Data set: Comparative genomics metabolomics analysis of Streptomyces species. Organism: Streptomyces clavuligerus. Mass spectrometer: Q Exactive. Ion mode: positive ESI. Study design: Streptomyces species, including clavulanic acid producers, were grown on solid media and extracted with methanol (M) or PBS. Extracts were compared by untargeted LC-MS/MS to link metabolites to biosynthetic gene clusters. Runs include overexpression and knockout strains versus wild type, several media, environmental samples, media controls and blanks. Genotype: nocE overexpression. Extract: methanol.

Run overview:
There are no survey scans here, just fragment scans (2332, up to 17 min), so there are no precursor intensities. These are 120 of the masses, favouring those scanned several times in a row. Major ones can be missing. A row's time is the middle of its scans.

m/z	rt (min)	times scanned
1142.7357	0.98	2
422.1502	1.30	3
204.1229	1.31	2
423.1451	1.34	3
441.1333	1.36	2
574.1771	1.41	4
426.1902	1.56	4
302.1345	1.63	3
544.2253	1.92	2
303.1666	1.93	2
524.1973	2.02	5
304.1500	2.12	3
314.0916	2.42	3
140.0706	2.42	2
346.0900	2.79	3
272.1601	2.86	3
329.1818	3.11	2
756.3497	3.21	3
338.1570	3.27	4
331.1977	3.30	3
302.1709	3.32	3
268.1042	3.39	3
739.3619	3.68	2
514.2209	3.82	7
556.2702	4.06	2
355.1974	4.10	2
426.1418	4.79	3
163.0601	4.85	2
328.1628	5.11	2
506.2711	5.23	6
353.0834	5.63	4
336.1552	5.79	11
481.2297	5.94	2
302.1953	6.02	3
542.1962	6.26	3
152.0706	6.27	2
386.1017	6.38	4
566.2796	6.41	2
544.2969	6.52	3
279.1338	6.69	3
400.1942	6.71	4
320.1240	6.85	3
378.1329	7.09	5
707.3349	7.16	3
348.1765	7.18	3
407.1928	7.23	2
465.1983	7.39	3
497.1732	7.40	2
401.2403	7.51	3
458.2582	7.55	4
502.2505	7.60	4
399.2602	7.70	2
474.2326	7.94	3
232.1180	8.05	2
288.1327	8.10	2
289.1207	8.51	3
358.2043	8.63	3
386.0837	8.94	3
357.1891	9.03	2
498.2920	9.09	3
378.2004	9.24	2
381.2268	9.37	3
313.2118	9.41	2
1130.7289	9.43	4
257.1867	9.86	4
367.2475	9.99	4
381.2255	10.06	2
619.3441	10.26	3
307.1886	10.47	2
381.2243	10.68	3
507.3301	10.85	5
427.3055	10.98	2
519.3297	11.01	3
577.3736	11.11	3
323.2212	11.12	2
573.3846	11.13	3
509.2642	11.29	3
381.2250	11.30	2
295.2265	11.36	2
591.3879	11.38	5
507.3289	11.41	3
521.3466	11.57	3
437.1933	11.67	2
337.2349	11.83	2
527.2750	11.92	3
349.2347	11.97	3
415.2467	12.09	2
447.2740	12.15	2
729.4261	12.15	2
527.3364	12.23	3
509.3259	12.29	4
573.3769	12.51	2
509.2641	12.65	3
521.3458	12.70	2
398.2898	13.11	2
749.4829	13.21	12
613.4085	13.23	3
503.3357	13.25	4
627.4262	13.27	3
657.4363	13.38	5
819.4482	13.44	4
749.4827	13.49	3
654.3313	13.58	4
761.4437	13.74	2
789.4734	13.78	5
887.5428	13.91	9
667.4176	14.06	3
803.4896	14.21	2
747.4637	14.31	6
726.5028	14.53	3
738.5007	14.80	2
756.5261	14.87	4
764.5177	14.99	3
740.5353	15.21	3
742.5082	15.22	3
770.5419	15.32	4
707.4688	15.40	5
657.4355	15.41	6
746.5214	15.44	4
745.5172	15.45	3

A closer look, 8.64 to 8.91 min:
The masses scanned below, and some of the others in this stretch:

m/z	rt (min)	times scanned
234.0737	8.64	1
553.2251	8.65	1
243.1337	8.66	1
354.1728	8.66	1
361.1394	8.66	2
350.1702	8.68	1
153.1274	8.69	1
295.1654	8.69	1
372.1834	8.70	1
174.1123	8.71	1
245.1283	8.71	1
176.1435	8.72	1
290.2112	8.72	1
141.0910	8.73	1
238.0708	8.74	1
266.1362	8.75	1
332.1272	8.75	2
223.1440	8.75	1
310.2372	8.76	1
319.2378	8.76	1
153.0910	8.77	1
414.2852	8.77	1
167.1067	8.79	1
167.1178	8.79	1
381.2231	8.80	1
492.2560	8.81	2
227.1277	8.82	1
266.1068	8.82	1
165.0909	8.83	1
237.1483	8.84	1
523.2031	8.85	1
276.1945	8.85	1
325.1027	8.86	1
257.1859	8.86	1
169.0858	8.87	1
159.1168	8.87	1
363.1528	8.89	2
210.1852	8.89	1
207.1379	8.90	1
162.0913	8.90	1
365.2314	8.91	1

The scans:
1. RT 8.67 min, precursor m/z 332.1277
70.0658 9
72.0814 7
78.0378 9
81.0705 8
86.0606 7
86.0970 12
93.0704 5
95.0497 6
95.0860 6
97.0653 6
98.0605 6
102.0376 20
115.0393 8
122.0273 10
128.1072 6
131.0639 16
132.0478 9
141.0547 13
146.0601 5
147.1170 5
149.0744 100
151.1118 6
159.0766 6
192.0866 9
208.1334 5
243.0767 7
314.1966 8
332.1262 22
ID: Ion formula probably C21H18NO3+. A better scan would help confirm this. Some main peaks are unassigned, so the spectrum may be mixed.

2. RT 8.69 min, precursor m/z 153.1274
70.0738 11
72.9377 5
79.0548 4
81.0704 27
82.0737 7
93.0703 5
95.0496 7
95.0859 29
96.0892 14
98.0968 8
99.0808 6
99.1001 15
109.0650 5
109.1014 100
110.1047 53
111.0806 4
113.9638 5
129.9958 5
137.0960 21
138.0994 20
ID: The ion is C10H17O+. Confidence 1.00.
Peak formulas, by exact mass: 137.0960 C9H13O+ loss of CH4; 111.0806 C7H11O+ loss of C3H6; 109.1014 C8H13+ loss of C2H4O; 109.0650 C7H9O+ loss of C3H8; 99.0808 C6H11O+ loss of C4H6; 95.0859 C7H11+ loss of C3H6O; 95.0496 C6H7O+ loss of C4H10; 93.0703 C7H9+ loss of C3H8O; 81.0704 C6H9+ loss of C4H8O; 79.0548 C6H7+ loss of C4H10O
Possible structures (probability): Perillyl alcohol, C=C(C)C1CC=C(CO)CC1 as [M+H]+, p=0.05; 1,5-dimethyl-4-hexenyl acetate, CC(=O)OC(C)CCC=C(C)C as [M+H-H2O]+, p=0.04; Fenchone, CC12CCC(C1)C(C)(C)C2=O as [M+H]+, p=0.04; 2-Octenyl acetate, CCCCCC=CCOC(C)=O as [M+H-H2O]+, p=0.03; none of these, p=0.84

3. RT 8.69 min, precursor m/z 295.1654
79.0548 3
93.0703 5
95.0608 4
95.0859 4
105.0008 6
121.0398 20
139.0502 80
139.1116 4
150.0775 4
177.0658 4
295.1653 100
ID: Likely formula C15H22N2O4 ([M+H]+, ion C15H23N2O4+). Confidence 0.82.
Peak formulas, by exact mass: 295.1653 C15H23N2O4+ (precursor); 177.0658 C9H9N2O2+ loss of C6H14O2; 139.1116 C9H15O+ loss of C6H8N2O3; 139.0502 C6H7N2O2+ loss of C9H16O2; 121.0398 C6H5N2O+ loss of C9H18O3; 95.0859 C7H11+; 95.0608 C5H7N2+; 93.0703 C7H9+; 79.0548 C6H7+

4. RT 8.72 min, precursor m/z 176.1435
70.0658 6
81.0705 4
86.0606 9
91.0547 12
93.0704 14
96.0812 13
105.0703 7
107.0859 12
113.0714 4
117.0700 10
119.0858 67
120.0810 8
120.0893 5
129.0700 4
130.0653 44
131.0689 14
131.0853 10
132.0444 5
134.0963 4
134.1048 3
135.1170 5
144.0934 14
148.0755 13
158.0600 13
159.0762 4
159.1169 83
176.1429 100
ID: The ion is C12H18N+. Confidence 0.96.
Peak formulas, by exact mass: 176.1429 C12H18N+ (precursor); 159.1169 C12H15+ loss of NH3; 144.0934 C11H12+•; 135.1170 C10H15+ loss of C2H3N; 134.0963 C9H12N+ loss of C3H6; 131.0853 C10H11+ loss of C2H7N; 120.0810 C8H10N+ loss of C4H8; 119.0858 C9H11+ loss of C3H7N; 117.0700 C9H9+ loss of C3H9N; 107.0859 C8H11+ loss of C4H7N; 105.0703 C8H9+ loss of C4H9N; 96.0812 C6H10N+ loss of C6H8; 93.0704 C7H9+ loss of C5H9N; 91.0547 C7H7+ loss of C5H11N; 81.0705 C6H9+ loss of C6H9N; 70.0658 C4H8N+ loss of C8H10

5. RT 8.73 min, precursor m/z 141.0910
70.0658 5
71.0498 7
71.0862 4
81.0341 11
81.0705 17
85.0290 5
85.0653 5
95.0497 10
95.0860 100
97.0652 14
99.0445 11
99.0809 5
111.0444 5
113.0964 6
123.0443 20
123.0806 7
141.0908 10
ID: The ion is C8H13O2+. Confidence 1.00.
Peak formulas, by exact mass: 141.0908 C8H13O2+ (precursor); 123.0806 C8H11O+ loss of H2O; 113.0964 C7H13O+ loss of CO; 111.0444 C6H7O2+ loss of C2H6; 99.0809 C6H11O+ loss of C2H2O; 99.0445 C5H7O2+ loss of C3H6; 97.0652 C6H9O+ loss of C2H4O; 95.0860 C7H11+ loss of CH2O2; 95.0497 C6H7O+ loss of C2H6O; 85.0653 C5H9O+ loss of C3H4O; 85.0290 C4H5O2+ loss of C4H8; 81.0705 C6H9+ loss of C2H4O2; 81.0341 C5H5O+ loss of C3H8O; 71.0862 C5H11+ loss of C3H2O2; 71.0498 C4H7O+ loss of C4H6O

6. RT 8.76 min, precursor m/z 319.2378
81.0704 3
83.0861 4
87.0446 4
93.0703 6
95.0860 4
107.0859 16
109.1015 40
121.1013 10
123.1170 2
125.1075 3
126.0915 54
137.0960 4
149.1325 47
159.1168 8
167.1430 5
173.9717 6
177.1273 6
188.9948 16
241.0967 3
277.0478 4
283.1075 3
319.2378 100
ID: Ion formula probably C19H31N2O2+. Confidence 0.83.
Peak formulas, by exact mass: 319.2378 C19H31N2O2+ (precursor); 177.1273 C12H17O+ loss of C7H14N2O; 167.1430 C11H19O+ loss of C8H12N2O; 159.1168 C12H15+ loss of C7H16N2O2; 149.1325 C11H17+ loss of C8H14N2O2; 137.0960 C9H13O+ loss of C10H18N2O; 126.0915 C7H12NO+ loss of C12H19NO; 125.1075 C7H13N2+ loss of C12H18O2; 123.1170 C9H15+ loss of C10H16N2O2; 121.1013 C9H13+ loss of C10H18N2O2; 109.1015 C8H13+; 107.0859 C8H11+; 95.0860 C7H11+; 93.0703 C7H9+; 87.0446 C4H7O2+; 83.0861 C6H11+; 81.0704 C6H9+

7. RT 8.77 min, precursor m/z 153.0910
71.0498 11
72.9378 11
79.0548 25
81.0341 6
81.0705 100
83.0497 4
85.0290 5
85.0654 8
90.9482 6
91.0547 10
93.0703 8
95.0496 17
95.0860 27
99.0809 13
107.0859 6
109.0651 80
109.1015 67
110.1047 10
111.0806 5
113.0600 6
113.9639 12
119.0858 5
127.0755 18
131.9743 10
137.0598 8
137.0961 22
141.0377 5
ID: The ion is C9H13O2+. Confidence 1.00.
Peak formulas, by exact mass: 137.0598 C8H9O2+ loss of CH4; 127.0755 C7H11O2+ loss of C2H2; 113.0600 C6H9O2+ loss of C3H4; 111.0806 C7H11O+ loss of C2H2O; 109.1015 C8H13+ loss of CO2; 109.0651 C7H9O+ loss of C2H4O; 107.0859 C8H11+ loss of CH2O2; 99.0809 C6H11O+ loss of C3H2O; 95.0860 C7H11+ loss of C2H2O2; 95.0496 C6H7O+ loss of C3H6O; 93.0703 C7H9+ loss of C2H4O2; 91.0547 C7H7+ loss of C2H6O2; 85.0654 C5H9O+ loss of C4H4O; 85.0290 C4H5O2+ loss of C5H8; 83.0497 C5H7O+ loss of C4H6O; 81.0705 C6H9+ loss of C3H4O2; 81.0341 C5H5O+ loss of C4H8O; 79.0548 C6H7+ loss of C3H6O2; 71.0498 C4H7O+ loss of C5H6O
Possible structures (probability): Cc1ccc(C(C)CC=O)o1 as [M+H]+, p=0.05; 4-methoxy-2-propyl-2,3-dihydropyran-6-one, CCCC1CC(OC)=CC(=O)O1 as [M+H-H2O]+, p=0.04; 4-hydroxybut-2-enyl 2-methylbut-2-enoate, CC=C(C)C(=O)OCC=CCO as [M+H-H2O]+, p=0.04; none of these, p=0.87

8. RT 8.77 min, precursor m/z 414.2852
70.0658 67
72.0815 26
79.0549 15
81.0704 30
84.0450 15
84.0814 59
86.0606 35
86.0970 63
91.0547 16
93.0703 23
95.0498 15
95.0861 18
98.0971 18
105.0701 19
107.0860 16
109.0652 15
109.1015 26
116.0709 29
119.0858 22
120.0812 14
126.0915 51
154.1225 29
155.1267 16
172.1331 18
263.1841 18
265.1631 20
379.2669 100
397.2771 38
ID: By mass alone: 172.1331 C9H18NO2+, 154.1225 C9H16NO+, 126.0915 C7H12NO+, 120.0812 C8H10N+, 119.0858 C9H11+, 116.0709 C5H10NO2+, 109.1015 C8H13+, 109.0652 C7H9O+, 107.0860 C8H11+, 105.0701 C8H9+, 98.0971 C6H12N+, 95.0861 C7H11+, 95.0498 C6H7O+, 93.0703 C7H9+, 91.0547 C7H7+, 86.0970 C5H12N+, 86.0606 C4H8NO+, 84.0814 C5H10N+, 81.0704 C6H9+. Possible markers: 91.0547 (benzyl or tropylium), 86.0970 (leucine or isoleucine immonium), 84.0814 (lysine or pipecolate immonium).

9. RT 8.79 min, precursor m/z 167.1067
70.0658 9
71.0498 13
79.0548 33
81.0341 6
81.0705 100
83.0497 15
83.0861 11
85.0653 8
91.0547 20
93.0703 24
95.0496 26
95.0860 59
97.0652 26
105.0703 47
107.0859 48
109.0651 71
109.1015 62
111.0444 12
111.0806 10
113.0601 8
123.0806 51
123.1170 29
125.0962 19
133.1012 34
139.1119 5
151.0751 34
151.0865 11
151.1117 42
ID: The ion is C10H15O2+. Confidence 0.99.
Peak formulas, by exact mass: 151.0751 C9H11O2+ loss of CH4; 139.1119 C9H15O+ loss of CO; 125.0962 C8H13O+ loss of C2H2O; 123.1170 C9H15+ loss of CO2; 123.0806 C8H11O+ loss of C2H4O; 113.0601 C6H9O2+ loss of C4H6; 111.0806 C7H11O+ loss of C3H4O; 111.0444 C6H7O2+ loss of C4H8; 109.1015 C8H13+ loss of C2H2O2; 109.0651 C7H9O+ loss of C3H6O; 107.0859 C8H11+ loss of C2H4O2; 105.0703 C8H9+ loss of C2H6O2; 97.0652 C6H9O+ loss of C4H6O; 95.0860 C7H11+ loss of C3H4O2; 95.0496 C6H7O+ loss of C4H8O; 93.0703 C7H9+ loss of C3H6O2; 91.0547 C7H7+ loss of C3H8O2; 85.0653 C5H9O+ loss of C5H6O; 83.0861 C6H11+ loss of C4H4O2; 83.0497 C5H7O+ loss of C5H8O; 81.0705 C6H9+ loss of C4H6O2; 81.0341 C5H5O+ loss of C5H10O; 79.0548 C6H7+ loss of C4H8O2; 71.0498 C4H7O+ loss of C6H8O

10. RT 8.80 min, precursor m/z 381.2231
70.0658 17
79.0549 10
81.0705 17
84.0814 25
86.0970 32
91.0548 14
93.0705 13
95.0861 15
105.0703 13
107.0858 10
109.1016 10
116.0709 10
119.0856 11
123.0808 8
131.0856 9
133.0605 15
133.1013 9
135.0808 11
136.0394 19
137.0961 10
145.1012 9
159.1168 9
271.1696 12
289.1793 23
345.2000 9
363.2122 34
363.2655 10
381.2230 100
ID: Mass differences fit H2O to 363.2122. Tentative formulas, best first: C16H33N2O8+, score 0.70. If right, neutral C16H32N2O8, [M+H]+. Assuming C16H33N2O8+: assigned product ions: 363.2122 C16H31N2O7+, 159.1168 C12H15+, 145.1012 C11H13+, 137.0961 C9H13O+, 136.0394 C7H6NO2+, 135.0808 C9H11O+, 133.1013 C10H13+, 133.0605 C4H9N2O3+, 131.0856 C10H11+, 123.0808 C8H11O+, 119.0856 C9H11+, 116.0709 C5H10NO2+, 109.1016 C8H13+, 107.0858 C8H11+, 105.0703 C8H9+, 95.0861 C7H11+, 93.0705 C7H9+, 91.0548 C7H7+, 86.0970 C5H12N+, 84.0814 C5H10N+, 81.0705 C6H9+, 79.0549 C6H7+, 70.0658 C4H8N+.

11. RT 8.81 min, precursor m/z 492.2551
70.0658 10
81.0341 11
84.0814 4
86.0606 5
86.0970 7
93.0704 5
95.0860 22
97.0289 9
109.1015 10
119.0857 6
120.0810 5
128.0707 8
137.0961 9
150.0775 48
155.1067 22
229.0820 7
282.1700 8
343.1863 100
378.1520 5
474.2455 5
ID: By mass alone: 155.1067 C9H15O2+, 150.0775 C6H8N5+, 137.0961 C9H13O+, 128.0707 C6H10NO2+, 119.0857 C9H11+, 109.1015 C8H13+, 97.0289 C5H5O2+, 95.0860 C7H11+, 86.0970 C5H12N+, 86.0606 C4H8NO+, 81.0341 C5H5O+.

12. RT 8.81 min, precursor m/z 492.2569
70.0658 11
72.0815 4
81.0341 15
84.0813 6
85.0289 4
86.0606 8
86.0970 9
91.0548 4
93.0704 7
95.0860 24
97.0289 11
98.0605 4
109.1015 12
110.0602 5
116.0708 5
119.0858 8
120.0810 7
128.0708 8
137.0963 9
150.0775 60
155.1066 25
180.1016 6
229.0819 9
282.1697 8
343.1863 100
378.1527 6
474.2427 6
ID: By mass alone: 155.1066 C9H15O2+, 150.0775 C6H8N5+, 137.0963 C9H13O+, 128.0708 C6H10NO2+, 120.0810 C8H10N+, 119.0858 C9H11+, 116.0708 C5H10NO2+, 109.1015 C8H13+, 97.0289 C5H5O2+, 95.0860 C7H11+, 93.0704 C7H9+, 86.0970 C5H12N+, 86.0606 C4H8NO+, 84.0813 C5H10N+, 81.0341 C5H5O+.

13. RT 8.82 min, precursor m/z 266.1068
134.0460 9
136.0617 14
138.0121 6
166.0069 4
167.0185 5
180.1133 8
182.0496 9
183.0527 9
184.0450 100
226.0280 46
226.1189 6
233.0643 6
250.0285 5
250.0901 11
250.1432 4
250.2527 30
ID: Ion formula probably C11H16N5OS+. The call may need more than this one scan. Some main peaks are unassigned, so the spectrum may be mixed.

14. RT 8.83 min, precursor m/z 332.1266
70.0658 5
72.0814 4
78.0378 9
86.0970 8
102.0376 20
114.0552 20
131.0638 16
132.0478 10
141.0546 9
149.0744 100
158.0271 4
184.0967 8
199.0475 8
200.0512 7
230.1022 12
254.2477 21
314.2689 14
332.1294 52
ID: Ion formula probably C21H18NO3+. A better scan would help confirm this. Some main peaks are unassigned, so the spectrum may be mixed.

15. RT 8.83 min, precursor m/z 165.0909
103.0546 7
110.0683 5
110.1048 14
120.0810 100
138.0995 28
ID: By mass alone: 120.0810 C8H10N+, 103.0546 C8H7+. Possible markers: 120.0810 (phenylalanine immonium).

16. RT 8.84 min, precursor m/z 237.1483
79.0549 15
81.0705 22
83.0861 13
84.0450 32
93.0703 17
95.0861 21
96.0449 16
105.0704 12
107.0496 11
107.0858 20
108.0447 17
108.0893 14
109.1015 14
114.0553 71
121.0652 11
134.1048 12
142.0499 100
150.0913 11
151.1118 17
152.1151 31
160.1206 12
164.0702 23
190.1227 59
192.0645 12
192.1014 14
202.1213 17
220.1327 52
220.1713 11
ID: The ion is C14H21O3+. A better scan would help confirm this. Some main peaks are unassigned, so the spectrum may be mixed.

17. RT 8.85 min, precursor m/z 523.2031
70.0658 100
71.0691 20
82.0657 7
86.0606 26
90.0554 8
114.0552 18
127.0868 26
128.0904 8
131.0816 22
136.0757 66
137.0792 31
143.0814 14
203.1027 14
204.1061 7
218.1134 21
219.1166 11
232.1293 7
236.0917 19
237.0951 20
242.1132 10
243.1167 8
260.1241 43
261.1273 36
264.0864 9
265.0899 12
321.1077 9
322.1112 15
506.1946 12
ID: Likely formula C23H30N4O10 ([M+H]+, ion C23H31N4O10+). Confidence 0.88.
Peak formulas, by exact mass: 321.1077 C15H17N2O6+; 264.0864 C13H14NO5+; 261.1273 C19H17O+; 260.1241 C10H18N3O5+; 243.1167 C19H15+; 242.1132 C10H16N3O4+; 236.0917 C12H14NO4+; 232.1293 C9H18N3O4+; 219.1166 C17H15+; 218.1134 C8H16N3O4+; 203.1027 C8H15N2O4+; 143.0814 C6H11N2O2+; 136.0757 C8H10NO+; 131.0816 C5H11N2O2+; 127.0868 C6H11N2O+; 114.0552 C5H8NO2+; 90.0554 C3H8NO2+; 86.0606 C4H8NO+; 82.0657 C5H8N+; 70.0658 C4H8N+
Possible structures for C23H30N4O10 [M+H]+ (probability): O=C(O)CCC(=O)NC(Cc1ccc(O)cc1)C(=O)NCC(=O)N1CCCC1C(=O)NC(CO)C(=O)O (in silico), p=0.18; none of these, p=0.82

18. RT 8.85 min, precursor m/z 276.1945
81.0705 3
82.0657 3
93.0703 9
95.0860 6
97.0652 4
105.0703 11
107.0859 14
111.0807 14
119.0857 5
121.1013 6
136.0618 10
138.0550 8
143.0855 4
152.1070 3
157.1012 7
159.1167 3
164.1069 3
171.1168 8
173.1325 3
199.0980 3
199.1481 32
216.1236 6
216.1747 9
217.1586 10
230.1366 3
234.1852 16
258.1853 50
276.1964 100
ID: Ion formula probably C17H26NO2+. Confidence 0.76.
Peak formulas, by exact mass: 276.1964 C17H26NO2+ (precursor); 258.1853 C17H24NO+ loss of H2O; 234.1852 C15H24NO+ loss of C2H2O; 217.1586 C15H21O+ loss of C2H5NO; 216.1747 C15H22N+ loss of C2H4O2; 199.1481 C15H19+ loss of C2H7NO2; 173.1325 C13H17+ loss of C4H9NO2; 171.1168 C13H15+ loss of C4H11NO2; 164.1069 C10H14NO+ loss of C7H12O; 159.1167 C12H15+ loss of C5H11NO2; 157.1012 C12H13+ loss of C5H13NO2; 152.1070 C9H14NO+ loss of C8H12O; 143.0855 C11H11+ loss of C6H15NO2; 138.0550 C7H8NO2+ loss of C10H18; 121.1013 C9H13+ loss of C8H13NO2; 119.0857 C9H11+ loss of C8H15NO2; 111.0807 C7H11O+ loss of C10H15NO; 107.0859 C8H11+ loss of C9H15NO2; 105.0703 C8H9+ loss of C9H17NO2; 97.0652 C6H9O+ loss of C11H17NO; 95.0860 C7H11+ loss of C10H15NO2; 93.0703 C7H9+ loss of C10H17NO2; 82.0657 C5H8N+ loss of C12H18O2; 81.0705 C6H9+ loss of C11H17NO2
Possible structures for C17H25NO2 [M+H]+ (probability): CC(=O)N1CC23C=CC(CC2CC12CCCCCC2)O3, p=0.13; none of these, p=0.87

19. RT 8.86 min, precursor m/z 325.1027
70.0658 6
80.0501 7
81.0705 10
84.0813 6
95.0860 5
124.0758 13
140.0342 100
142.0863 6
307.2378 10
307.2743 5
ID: Ion formula probably C14H17N2O7+. Confidence 0.68.
Peak formulas, by exact mass: 142.0863 C7H12NO2+ loss of C7H5NO5; 140.0342 C6H6NO3+ loss of C8H11NO4; 124.0758 C7H10NO+; 95.0860 C7H11+; 84.0813 C5H10N+; 81.0705 C6H9+; 80.0501 C5H6N+; 70.0658 C4H8N+

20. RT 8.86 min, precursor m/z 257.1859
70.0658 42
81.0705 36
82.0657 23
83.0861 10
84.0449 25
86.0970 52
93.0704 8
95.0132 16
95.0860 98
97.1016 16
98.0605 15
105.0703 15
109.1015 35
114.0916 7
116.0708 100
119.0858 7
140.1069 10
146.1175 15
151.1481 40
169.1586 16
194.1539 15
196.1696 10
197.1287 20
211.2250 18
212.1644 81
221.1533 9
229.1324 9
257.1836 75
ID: Mass differences fit CH3NO to 212.1644. Tentative formulas, best first: C13H25N2O3+, score 0.71. If right, neutral C13H24N2O3, [M+H]+. Assuming C13H25N2O3+: fragment formulas: 212.1644 C12H22NO2+, 197.1287 C10H17N2O2+, 196.1696 C12H22NO+, 194.1539 C12H20NO+, 169.1586 C11H21O+, 151.1481 C11H19+, 146.1175 C7H16NO2+, 140.1069 C8H14NO+, 119.0858 C9H11+, 116.0708 C5H10NO2+, 114.0916 C6H12NO+, 109.1015 C8H13+, 105.0703 C8H9+, 98.0605 C5H8NO+, 97.1016 C7H13+, 95.0860 C7H11+, 95.0132 C5H3O2+, 93.0704 C7H9+, 86.0970 C5H12N+, 84.0449 C4H6NO+, 83.0861 C6H11+, 82.0657 C5H8N+, 81.0705 C6H9+, 70.0658 C4H8N+.

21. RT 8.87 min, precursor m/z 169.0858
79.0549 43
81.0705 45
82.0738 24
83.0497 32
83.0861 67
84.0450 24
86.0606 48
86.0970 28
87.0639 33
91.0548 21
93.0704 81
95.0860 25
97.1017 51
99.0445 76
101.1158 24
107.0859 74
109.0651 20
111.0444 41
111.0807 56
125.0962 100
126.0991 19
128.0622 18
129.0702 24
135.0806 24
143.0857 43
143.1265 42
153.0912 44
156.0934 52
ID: Mass differences fit CO2 to 125.0962, C2H4O2 to 109.0651, C2H2O3 to 95.0860, C3H2O3 to 83.0861. By mass alone: 153.0912 C9H13O2+, 135.0806 C9H11O+, 125.0962 C8H13O+, 111.0807 C7H11O+, 111.0444 C6H7O2+, 109.0651 C7H9O+, 107.0859 C8H11+, 99.0445 C5H7O2+, 97.1017 C7H13+, 95.0860 C7H11+, 93.0704 C7H9+, 91.0548 C7H7+, 83.0861 C6H11+, 83.0497 C5H7O+, 81.0705 C6H9+. Possible markers: 91.0548 (benzyl or tropylium).

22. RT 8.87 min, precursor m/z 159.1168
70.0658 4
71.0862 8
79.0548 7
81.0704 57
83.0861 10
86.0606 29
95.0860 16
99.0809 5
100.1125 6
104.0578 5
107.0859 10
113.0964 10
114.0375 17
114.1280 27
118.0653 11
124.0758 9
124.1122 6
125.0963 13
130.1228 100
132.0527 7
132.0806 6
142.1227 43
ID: The ion is C12H15+. Possibly formed in the source. Some main peaks are unassigned, so the spectrum may be mixed.

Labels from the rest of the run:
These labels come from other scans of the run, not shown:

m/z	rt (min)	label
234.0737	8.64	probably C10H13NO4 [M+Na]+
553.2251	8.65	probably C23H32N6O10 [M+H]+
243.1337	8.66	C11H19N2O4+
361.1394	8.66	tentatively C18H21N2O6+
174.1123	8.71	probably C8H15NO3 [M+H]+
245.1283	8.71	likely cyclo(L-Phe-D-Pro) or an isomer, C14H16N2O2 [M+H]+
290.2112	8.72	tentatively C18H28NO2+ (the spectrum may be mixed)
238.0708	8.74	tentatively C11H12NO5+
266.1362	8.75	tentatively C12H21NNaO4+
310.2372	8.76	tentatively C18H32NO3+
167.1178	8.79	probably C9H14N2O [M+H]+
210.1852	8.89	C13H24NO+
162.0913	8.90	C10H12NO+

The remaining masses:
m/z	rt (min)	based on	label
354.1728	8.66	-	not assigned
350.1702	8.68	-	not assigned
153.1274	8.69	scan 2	C10H17O+
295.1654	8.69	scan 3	probably C15H22N2O4 [M+H]+
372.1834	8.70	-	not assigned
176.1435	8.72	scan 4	C12H18N+
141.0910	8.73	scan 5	C8H13O2+
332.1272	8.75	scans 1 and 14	tentatively C21H18NO3+ (the spectrum may be mixed)
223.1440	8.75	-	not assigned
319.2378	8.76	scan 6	tentatively C19H31N2O2+
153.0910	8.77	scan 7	C9H13O2+
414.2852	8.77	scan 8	not assigned
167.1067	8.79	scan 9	C10H15O2+
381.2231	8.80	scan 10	not assigned
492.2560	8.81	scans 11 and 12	not assigned
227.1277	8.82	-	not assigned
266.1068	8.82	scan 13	tentatively C11H16N5OS+ (the spectrum may be mixed)
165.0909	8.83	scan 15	not assigned
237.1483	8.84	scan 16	probably C14H21O3+ (the spectrum may be mixed)
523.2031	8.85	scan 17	probably C23H30N4O10 [M+H]+
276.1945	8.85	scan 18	tentatively C17H26NO2+
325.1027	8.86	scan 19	tentatively C14H17N2O7+
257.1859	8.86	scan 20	not assigned
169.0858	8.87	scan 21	not assigned
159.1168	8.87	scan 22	probably C12H15+ (the spectrum may be mixed)
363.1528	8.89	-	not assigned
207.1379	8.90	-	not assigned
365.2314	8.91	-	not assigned